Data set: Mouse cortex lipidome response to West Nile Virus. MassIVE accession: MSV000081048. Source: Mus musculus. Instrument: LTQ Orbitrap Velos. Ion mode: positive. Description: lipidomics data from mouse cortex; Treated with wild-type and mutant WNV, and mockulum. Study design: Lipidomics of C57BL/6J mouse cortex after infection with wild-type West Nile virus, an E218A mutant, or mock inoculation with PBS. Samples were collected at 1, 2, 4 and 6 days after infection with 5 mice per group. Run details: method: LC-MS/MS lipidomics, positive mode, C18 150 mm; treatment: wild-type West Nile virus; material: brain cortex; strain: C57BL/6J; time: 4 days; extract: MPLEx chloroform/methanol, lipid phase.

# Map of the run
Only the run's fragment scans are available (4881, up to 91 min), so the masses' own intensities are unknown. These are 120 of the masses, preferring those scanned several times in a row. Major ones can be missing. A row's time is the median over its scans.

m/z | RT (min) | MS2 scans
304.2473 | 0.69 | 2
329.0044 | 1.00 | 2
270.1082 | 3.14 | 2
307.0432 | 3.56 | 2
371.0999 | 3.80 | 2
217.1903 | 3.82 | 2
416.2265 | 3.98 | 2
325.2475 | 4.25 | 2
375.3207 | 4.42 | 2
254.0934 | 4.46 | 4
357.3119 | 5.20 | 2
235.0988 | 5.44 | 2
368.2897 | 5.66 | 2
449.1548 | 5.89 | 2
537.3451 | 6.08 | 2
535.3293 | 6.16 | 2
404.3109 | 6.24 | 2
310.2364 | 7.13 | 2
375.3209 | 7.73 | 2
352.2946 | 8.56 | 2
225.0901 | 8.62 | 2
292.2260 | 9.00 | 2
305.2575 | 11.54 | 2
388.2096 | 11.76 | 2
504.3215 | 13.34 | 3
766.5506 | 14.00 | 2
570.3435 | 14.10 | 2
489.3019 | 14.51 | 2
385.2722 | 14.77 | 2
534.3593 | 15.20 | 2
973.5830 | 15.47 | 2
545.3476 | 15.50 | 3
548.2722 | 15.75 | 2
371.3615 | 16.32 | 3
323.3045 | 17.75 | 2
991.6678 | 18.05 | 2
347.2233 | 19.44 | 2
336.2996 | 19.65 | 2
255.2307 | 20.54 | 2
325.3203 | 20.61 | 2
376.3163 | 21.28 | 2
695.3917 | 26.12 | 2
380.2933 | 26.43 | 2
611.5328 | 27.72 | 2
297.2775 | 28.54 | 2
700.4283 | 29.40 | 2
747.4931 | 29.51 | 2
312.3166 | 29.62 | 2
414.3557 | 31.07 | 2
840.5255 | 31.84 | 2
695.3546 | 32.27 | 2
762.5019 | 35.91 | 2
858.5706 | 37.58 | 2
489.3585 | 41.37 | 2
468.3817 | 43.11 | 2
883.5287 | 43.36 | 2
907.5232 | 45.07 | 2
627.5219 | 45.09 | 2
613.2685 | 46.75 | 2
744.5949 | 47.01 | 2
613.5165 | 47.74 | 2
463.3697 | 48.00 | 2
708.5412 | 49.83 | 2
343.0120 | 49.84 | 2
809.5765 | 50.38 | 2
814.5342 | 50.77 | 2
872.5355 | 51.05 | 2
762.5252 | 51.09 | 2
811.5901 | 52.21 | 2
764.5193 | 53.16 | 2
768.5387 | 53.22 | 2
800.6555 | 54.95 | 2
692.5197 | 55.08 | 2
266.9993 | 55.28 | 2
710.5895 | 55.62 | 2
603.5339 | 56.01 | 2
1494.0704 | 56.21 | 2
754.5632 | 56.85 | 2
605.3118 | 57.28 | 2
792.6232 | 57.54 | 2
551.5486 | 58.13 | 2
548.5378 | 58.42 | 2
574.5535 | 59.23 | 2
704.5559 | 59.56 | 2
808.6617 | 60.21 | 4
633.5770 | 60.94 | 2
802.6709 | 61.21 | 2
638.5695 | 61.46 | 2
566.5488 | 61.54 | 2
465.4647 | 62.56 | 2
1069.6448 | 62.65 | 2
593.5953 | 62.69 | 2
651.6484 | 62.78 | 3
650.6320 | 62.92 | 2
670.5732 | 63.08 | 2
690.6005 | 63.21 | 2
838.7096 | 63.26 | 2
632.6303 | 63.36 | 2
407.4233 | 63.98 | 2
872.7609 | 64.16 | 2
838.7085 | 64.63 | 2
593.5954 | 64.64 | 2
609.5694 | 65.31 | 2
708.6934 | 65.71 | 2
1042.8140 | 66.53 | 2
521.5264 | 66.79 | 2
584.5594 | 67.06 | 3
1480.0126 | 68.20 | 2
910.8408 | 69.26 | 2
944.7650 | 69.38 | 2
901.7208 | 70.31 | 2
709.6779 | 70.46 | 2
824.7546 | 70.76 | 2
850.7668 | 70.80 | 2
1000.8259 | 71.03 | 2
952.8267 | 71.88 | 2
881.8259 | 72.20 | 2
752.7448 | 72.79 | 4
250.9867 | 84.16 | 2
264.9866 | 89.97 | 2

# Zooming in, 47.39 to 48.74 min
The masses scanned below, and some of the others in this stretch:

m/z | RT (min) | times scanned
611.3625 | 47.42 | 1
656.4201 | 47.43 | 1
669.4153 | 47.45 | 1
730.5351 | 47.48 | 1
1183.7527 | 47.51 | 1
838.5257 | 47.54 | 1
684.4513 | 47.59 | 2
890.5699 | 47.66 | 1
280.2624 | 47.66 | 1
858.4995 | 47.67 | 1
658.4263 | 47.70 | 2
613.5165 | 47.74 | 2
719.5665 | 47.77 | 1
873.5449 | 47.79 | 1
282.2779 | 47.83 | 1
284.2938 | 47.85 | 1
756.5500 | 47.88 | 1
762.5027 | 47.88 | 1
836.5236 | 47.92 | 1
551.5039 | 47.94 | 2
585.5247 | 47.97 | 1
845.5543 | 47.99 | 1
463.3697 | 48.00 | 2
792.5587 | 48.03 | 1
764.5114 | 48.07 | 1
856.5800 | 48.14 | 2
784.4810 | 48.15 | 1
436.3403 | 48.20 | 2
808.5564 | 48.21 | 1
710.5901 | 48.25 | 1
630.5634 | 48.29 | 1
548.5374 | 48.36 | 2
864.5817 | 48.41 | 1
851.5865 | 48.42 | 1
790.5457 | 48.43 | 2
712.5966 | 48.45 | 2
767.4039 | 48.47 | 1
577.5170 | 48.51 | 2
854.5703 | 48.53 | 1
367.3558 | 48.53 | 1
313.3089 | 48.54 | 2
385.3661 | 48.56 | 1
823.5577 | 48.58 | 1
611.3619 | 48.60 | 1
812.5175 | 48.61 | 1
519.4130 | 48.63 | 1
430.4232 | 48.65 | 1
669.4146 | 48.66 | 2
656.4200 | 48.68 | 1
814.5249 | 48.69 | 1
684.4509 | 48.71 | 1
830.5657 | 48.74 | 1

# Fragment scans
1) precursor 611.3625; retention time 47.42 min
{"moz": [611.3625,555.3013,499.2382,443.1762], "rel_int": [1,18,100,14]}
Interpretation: Tentative composition C40H52O3P+. Estimated probability 0.66. Likely class: Benzene and substituted derivatives.
Fragment ions: 443.1762 = C28H28O3P+ | 499.2382 = C32H36O3P+ | 555.3013 = C36H44O3P+ (C4H8 lost) | 611.3625 = precursor
Possible structures for C40H51O3P [M+H]+ (probability): CC(C)(C)c1ccc(OP(Oc2ccc(-c3ccccc3)cc2)Oc2ccc(C(C)(C)C)cc2C(C)(C)C)c(C(C)(C)C)c1 (in silico) (0.10) | other (0.90)

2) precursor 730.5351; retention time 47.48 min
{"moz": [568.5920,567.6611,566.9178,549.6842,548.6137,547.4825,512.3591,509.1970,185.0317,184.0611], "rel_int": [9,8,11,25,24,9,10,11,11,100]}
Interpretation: Ion formula C40H77NO8P+; adduct and structure open. This scan alone may not settle the call.

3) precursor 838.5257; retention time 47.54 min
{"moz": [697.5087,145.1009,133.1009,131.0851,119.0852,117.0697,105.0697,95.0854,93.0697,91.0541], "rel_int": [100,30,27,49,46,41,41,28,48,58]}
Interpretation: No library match. Formula: undetermined. Mass differences fit C2H8NO4P to 697.5087. Low-mass fragments fit 145.1009 C11H13+, 133.1009 C10H13+, 131.0851 C10H11+, 119.0852 C9H11+, 117.0697 C9H9+, 105.0697 C8H9+, 95.0854 C7H11+, 93.0697 C7H9+, 91.0541 C7H7+. Often a marker: 91.0541 (benzyl or tropylium); isomers are possible.

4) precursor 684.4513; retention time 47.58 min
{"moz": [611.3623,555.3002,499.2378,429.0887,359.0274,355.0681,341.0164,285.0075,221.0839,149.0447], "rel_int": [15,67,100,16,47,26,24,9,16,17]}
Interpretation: Reads as siloxane background ion. Estimated probability 0.95.

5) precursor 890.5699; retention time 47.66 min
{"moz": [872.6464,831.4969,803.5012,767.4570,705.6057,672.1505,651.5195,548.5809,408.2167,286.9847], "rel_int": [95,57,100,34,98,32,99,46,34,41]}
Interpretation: Tentative composition C46H85NO13P+. This ion alone may not settle the call.

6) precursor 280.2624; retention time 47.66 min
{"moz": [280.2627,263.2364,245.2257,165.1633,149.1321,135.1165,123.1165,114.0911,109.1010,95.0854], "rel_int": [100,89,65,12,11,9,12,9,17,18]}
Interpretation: Probably FA 18:2 amide, C18H33NO, as [M+H]+. Estimated probability 0.74.
Fragment ions: 95.0854 = C7H11+ | 109.1010 = C8H13+ | 114.0911 = C6H12NO+ | 123.1165 = C9H15+ | 135.1165 = C10H15+ | 149.1321 = C11H17+ | 165.1633 = C12H21+ | 245.2257 = C18H29+ (H2O + NH3 lost) | 263.2364 = C18H31O+ (NH3 lost) | 280.2627 = precursor

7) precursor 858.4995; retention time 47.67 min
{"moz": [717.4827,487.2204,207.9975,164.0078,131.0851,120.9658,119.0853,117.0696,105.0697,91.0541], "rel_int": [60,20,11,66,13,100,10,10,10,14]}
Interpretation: Tentative composition C49H74NNaO8P+. Estimated probability 0.80. Likely class: Glycerophospholipids.
Fragment ions: 91.0541 = C7H7+ | 105.0697 = C8H9+ | 117.0696 = C9H9+ | 119.0853 = C9H11+ | 131.0851 = C10H11+ | 164.0078 = C2H8NNaO4P+ | 207.9975 = C3H8NNaO6P+ | 487.2204 = C25H37NaO6P+ | 717.4827 = C47H66NaO4+

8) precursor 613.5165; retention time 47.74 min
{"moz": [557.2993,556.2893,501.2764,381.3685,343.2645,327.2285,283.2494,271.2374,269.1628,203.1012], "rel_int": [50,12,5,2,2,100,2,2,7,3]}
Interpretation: Tentative composition C40H69O4+. This scan alone may not settle the call. Some main peaks are unassigned, so the spectrum may be mixed.

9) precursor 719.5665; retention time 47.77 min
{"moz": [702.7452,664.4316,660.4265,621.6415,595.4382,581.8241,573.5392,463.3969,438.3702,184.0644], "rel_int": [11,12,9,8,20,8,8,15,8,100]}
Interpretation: Tentative composition C39H80N2O7P+. This scan alone may not settle the call. Estimated probability 0.74.
Fragment ions: 438.3702 = C23H53NO4P+

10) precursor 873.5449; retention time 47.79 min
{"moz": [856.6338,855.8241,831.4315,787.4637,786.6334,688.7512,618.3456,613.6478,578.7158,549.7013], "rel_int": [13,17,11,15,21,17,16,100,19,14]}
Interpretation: Tentative composition C46H82O13P+. This scan alone may not settle the call. Some main peaks are unassigned, so the spectrum may be mixed.

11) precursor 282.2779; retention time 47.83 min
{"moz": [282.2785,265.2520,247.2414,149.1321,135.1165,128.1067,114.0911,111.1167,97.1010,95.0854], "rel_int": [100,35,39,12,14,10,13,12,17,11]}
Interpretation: Tentatively the lipid FA 18:1 amide (C18H35NO, [M+H]+). Estimated probability 0.50.
Fragment ions: 95.0854 = C7H11+ | 97.1010 = C7H13+ | 111.1167 = C8H15+ | 114.0911 = C6H12NO+ | 128.1067 = C7H14NO+ | 135.1165 = C10H15+ | 149.1321 = C11H17+ | 247.2414 = C18H31+ (H2O + NH3 lost) | 265.2520 = C18H33O+ (NH3 lost) | 282.2785 = precursor

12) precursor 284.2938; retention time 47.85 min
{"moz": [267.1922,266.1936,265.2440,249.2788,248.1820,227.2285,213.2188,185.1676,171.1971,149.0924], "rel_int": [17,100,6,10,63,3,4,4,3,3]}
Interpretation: Tentative composition C18H38NO+.

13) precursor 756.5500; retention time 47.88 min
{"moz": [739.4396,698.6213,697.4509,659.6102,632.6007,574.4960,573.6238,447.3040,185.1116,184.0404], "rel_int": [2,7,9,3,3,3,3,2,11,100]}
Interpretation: Tentative composition C42H79NO8P+. This scan alone may not settle the call.

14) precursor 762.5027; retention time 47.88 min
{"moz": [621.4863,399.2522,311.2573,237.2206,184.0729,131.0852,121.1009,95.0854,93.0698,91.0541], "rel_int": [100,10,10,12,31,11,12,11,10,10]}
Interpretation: Ion formula C43H73NO8P+; adduct and structure open. Estimated probability 1.00. Likely class: Glycerophospholipids.
Fragment ions: 91.0541 = C7H7+ | 93.0698 = C7H9+ | 95.0854 = C7H11+ | 121.1009 = C9H13+ | 131.0852 = C10H11+ | 184.0729 = C5H15NO4P+ | 237.2206 = C16H29O+ | 311.2573 = C19H35O3+ | 399.2522 = C25H35O4+ | 621.4863 = C41H65O4+

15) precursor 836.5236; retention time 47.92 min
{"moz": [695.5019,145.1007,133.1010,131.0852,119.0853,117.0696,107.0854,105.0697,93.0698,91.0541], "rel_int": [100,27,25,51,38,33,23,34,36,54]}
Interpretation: Ion formula C49H75NO8P+; adduct and structure open. Estimated probability 1.00. Likely class: Glycerophospholipids.
Fragment ions: 91.0541 = C7H7+ | 93.0698 = C7H9+ | 105.0697 = C8H9+ | 107.0854 = C8H11+ | 117.0696 = C9H9+ | 119.0853 = C9H11+ | 131.0852 = C10H11+ | 133.1010 = C10H13+ | 145.1007 = C11H13+ | 695.5019 = C47H67O4+

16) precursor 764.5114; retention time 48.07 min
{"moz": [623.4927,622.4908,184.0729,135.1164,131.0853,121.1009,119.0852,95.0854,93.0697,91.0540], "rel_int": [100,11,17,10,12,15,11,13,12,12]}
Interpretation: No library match. Formula: undetermined. Mass differences fit C2H8NO4P to 623.4927. Low-mass fragments fit 135.1164 C10H15+, 131.0853 C10H11+, 121.1009 C9H13+, 119.0852 C9H11+, 95.0854 C7H11+, 93.0697 C7H9+, 91.0540 C7H7+.

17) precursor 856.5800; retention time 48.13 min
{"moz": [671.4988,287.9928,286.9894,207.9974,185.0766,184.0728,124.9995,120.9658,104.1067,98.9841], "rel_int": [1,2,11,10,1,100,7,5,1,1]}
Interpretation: Fragments are those of a phosphatidylcholine. Mass fits PC 42:9, C50H82NO8P, as [M+H]+.
Fragment ions: 124.9995 = C2H6O4P+ | 184.0728 = C5H15NO4P+

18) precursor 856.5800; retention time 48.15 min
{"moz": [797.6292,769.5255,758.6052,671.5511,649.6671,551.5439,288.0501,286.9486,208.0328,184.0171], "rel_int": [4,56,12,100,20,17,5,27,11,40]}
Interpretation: Ion formula C50H83NO8P+; adduct and structure open. This scan alone may not settle the call.

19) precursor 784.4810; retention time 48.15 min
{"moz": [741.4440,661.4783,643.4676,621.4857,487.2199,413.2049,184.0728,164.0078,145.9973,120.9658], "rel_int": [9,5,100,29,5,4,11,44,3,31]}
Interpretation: Tentative composition C43H72NNaO8P+. Estimated probability 0.64. Likely class: Glycerophospholipids.
Fragment ions: 164.0078 = C2H8NNaO4P+ | 413.2049 = C19H35NaO6P+ | 487.2199 = C25H37NaO6P+ | 643.4676 = C41H64NaO4+ | 741.4440 = C41H67NaO8P+ (C2H5N lost)

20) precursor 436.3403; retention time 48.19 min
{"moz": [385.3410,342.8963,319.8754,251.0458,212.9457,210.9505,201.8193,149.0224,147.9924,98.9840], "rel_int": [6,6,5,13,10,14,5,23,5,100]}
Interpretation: Tentative composition C26H46NO4+. Some main peaks are unassigned, so the spectrum may be mixed.

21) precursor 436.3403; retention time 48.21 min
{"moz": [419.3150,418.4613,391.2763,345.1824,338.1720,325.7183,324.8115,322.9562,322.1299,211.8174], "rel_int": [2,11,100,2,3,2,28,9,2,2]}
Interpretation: Tentative composition C26H46NO4+. This scan alone may not settle the call. Some main peaks are unassigned, so the spectrum may be mixed.

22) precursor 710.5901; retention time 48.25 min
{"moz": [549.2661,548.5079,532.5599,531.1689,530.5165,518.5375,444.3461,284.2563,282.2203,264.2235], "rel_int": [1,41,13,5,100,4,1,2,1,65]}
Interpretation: Tentative composition C42H80NO7+. This scan alone may not settle the call.

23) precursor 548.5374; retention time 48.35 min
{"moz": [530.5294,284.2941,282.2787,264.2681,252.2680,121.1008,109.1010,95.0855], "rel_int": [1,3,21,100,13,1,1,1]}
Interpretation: Fragments are those of a ceramide. Mass fits Cer 18:1;O2/18:0, C36H71NO3, as [M+H-H2O]+. Double-bond positions are not determined.
Fragment ions: 252.2680 = C17H34N+ | 264.2681 = C18H34N+ | 282.2787 = C18H36NO+

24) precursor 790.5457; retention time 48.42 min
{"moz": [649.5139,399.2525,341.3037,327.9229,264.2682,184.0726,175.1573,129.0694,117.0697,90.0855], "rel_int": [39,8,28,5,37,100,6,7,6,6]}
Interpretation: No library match. Formula: undetermined. Low-mass fragments fit 129.0694 C10H9+, 117.0697 C9H9+.

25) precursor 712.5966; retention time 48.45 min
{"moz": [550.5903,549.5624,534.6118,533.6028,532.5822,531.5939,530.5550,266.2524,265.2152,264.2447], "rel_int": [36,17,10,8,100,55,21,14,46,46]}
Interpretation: Tentatively the lipid HexCer 36:1;O2 (C42H81NO8, [M+H-H2O]+). The selected precursor is its M+2 isotope peak. Estimated probability 0.62.

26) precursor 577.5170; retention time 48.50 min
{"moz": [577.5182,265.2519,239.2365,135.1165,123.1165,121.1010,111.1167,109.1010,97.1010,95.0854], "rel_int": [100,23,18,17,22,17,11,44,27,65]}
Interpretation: Ion formula C37H69O4+; adduct and structure open. Estimated probability 1.00. Likely class: Glycerolipids.
Fragment ions: 95.0854 = C7H11+ | 97.1010 = C7H13+ | 109.1010 = C8H13+ | 111.1167 = C8H15+ | 121.1010 = C9H13+ | 123.1165 = C9H15+ | 135.1165 = C10H15+ | 239.2365 = C16H31O+ | 265.2519 = C18H33O+ | 577.5182 = precursor

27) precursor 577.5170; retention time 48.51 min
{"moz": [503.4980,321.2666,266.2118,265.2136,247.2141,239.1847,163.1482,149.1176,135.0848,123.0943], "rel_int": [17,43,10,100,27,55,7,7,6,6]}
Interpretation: Ion formula C37H69O4+; adduct and structure open. This scan alone may not settle the call.

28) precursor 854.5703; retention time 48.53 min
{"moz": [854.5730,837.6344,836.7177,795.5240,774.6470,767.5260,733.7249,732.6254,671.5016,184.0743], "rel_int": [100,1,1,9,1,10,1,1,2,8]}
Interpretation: PC 42:10, C50H80NO8P, [M+H]+; phosphatidylcholine by its class-specific fragments. Only the total of carbons and double bonds is known.

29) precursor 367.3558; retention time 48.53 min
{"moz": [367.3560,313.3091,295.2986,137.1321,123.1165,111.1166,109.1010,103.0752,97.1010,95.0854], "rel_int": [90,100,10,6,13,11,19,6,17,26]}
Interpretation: Ion formula C24H47O2+; adduct and structure open. Estimated probability 0.92. Likely class: Fatty Acyls.
Fragment ions: 95.0854 = C7H11+ | 97.1010 = C7H13+ | 103.0752 = C5H11O2+ | 109.1010 = C8H13+ | 111.1166 = C8H15+ | 123.1165 = C9H15+ | 137.1321 = C10H17+ | 295.2986 = C20H39O+ (C4H8O lost) | 313.3091 = C20H41O2+ (C4H6 lost) | 367.3560 = precursor

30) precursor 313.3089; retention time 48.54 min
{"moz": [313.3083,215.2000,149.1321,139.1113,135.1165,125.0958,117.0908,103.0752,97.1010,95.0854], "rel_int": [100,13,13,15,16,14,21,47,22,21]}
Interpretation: Ion formula C20H41O2+; adduct and structure open. Estimated probability 1.00. Likely class: Fatty Acyls.
Fragment ions: 95.0854 = C7H11+ | 97.1010 = C7H13+ | 103.0752 = C5H11O2+ | 117.0908 = C6H13O2+ | 125.0958 = C8H13O+ | 135.1165 = C10H15+ | 139.1113 = C9H15O+ | 149.1321 = C11H17+ | 215.2000 = C13H27O2+ (C7H14 lost) | 313.3083 = precursor

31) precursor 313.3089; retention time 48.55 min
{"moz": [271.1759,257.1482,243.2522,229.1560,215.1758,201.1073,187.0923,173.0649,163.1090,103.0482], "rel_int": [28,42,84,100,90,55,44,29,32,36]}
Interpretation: Tentative composition C20H41O2+. Some main peaks are unassigned, so the spectrum may be mixed.

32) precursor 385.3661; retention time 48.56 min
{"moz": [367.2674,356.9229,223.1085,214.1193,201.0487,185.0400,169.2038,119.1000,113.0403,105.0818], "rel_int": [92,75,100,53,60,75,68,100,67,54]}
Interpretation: Tentative composition C24H49O3+. This scan alone may not settle the call. Some main peaks are unassigned, so the spectrum may be mixed.

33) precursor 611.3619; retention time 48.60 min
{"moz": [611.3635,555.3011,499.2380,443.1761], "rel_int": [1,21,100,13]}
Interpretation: Tentative composition C40H52O3P+. Estimated probability 0.66. Likely class: Benzene and substituted derivatives.
Fragment ions: 443.1761 = C28H28O3P+ | 499.2380 = C32H36O3P+ | 555.3011 = C36H44O3P+ (C4H8 lost) | 611.3635 = precursor
Possible structures for C40H51O3P [M+H]+ (probability): CC(C)(C)c1ccc(OP(Oc2ccc(-c3ccccc3)cc2)Oc2ccc(C(C)(C)C)cc2C(C)(C)C)c(C(C)(C)C)c1 (in silico) (0.10) | other (0.90)

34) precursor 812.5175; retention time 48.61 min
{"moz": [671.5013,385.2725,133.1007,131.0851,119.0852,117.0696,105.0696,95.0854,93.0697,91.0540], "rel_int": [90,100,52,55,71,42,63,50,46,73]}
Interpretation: Ion formula C47H75NO8P+; adduct and structure open. Estimated probability 1.00. Likely class: Glycerophospholipids.
Fragment ions: 91.0540 = C7H7+ | 93.0697 = C7H9+ | 95.0854 = C7H11+ | 105.0696 = C8H9+ | 117.0696 = C9H9+ | 119.0852 = C9H11+ | 131.0851 = C10H11+ | 133.1007 = C10H13+ | 385.2725 = C25H37O3+ | 671.5013 = C45H67O4+

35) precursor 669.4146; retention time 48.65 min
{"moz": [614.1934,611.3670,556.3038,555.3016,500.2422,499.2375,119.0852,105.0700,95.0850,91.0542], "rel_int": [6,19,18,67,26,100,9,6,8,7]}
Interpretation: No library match. Formula: undetermined. Low-mass fragments fit 119.0852 C9H11+, 105.0700 C8H9+, 95.0850 C7H11+, 91.0542 C7H7+.

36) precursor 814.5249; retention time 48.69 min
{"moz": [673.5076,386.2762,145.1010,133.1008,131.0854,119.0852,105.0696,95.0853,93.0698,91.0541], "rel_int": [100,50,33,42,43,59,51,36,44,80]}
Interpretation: Tentative composition C47H75NO8P+. Estimated probability 0.89. Likely class: Glycerophospholipids. The selected precursor is its M+2 isotope peak.

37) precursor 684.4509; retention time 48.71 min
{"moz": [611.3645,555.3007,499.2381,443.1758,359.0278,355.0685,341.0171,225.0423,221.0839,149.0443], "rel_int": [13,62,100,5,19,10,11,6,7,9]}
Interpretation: Reads as siloxane background ion. Estimated probability 0.95.

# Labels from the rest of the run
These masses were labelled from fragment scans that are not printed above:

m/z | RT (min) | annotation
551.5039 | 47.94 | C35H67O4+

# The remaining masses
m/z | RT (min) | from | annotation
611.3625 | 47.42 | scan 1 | tentatively C40H52O3P+
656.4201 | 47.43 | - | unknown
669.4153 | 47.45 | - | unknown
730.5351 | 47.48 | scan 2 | probably C40H77NO8P+
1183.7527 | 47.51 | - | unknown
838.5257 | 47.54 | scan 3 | unknown
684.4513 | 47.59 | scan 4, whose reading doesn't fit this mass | unknown
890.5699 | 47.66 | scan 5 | tentatively C46H85NO13P+
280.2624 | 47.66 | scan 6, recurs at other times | likely FA 18:2 amide, C18H33NO [M+H]+ (perhaps background, or a peak's tail)
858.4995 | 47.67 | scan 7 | tentatively C49H74NNaO8P+
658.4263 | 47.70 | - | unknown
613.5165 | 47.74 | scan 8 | tentatively C40H69O4+ (the spectrum may be mixed)
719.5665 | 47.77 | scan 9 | tentatively C39H80N2O7P+
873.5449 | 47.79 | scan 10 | tentatively C46H82O13P+ (the spectrum may be mixed)
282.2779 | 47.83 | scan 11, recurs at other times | tentatively FA 18:1 amide, C18H35NO [M+H]+, usually a lab contaminant (perhaps background, or a peak's tail)
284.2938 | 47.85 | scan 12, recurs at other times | tentatively C18H38NO+ (perhaps background, or a peak's tail)
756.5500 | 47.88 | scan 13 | tentatively C42H79NO8P+
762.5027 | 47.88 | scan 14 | C43H73NO8P+
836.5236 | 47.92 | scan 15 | C49H75NO8P+
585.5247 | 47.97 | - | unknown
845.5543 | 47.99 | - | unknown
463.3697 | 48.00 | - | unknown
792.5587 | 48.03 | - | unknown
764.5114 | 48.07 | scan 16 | unknown
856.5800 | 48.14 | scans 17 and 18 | PC 42:9, C50H82NO8P [M+H]+
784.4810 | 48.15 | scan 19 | tentatively C43H72NNaO8P+
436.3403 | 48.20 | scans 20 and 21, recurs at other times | tentatively C26H46NO4+ (the spectrum may be mixed) (perhaps background, or a peak's tail)
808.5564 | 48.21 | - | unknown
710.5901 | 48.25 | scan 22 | tentatively C42H80NO7+
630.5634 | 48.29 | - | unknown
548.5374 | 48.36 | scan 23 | Cer 18:1;O2/18:0, C36H71NO3 [M+H-H2O]+
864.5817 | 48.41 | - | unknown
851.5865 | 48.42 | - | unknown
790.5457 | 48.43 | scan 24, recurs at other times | unknown (perhaps background, or a peak's tail)
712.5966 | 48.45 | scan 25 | perhaps an isotope peak of C42H80NO7+
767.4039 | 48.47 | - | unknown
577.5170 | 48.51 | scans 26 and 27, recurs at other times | C37H69O4+ (perhaps background, or a peak's tail)
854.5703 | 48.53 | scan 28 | PC 42:10, C50H80NO8P [M+H]+
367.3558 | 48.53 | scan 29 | C24H47O2+
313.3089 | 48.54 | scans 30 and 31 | C20H41O2+
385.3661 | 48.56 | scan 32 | tentatively C24H49O3+ (the spectrum may be mixed)
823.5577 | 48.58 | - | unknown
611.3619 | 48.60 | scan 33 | tentatively C40H52O3P+
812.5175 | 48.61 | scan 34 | C47H75NO8P+
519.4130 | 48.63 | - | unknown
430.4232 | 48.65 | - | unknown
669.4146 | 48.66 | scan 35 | unknown
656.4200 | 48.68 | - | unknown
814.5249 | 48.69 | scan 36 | perhaps an isotope peak of C47H75NO8P+
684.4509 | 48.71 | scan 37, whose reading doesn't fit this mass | unknown
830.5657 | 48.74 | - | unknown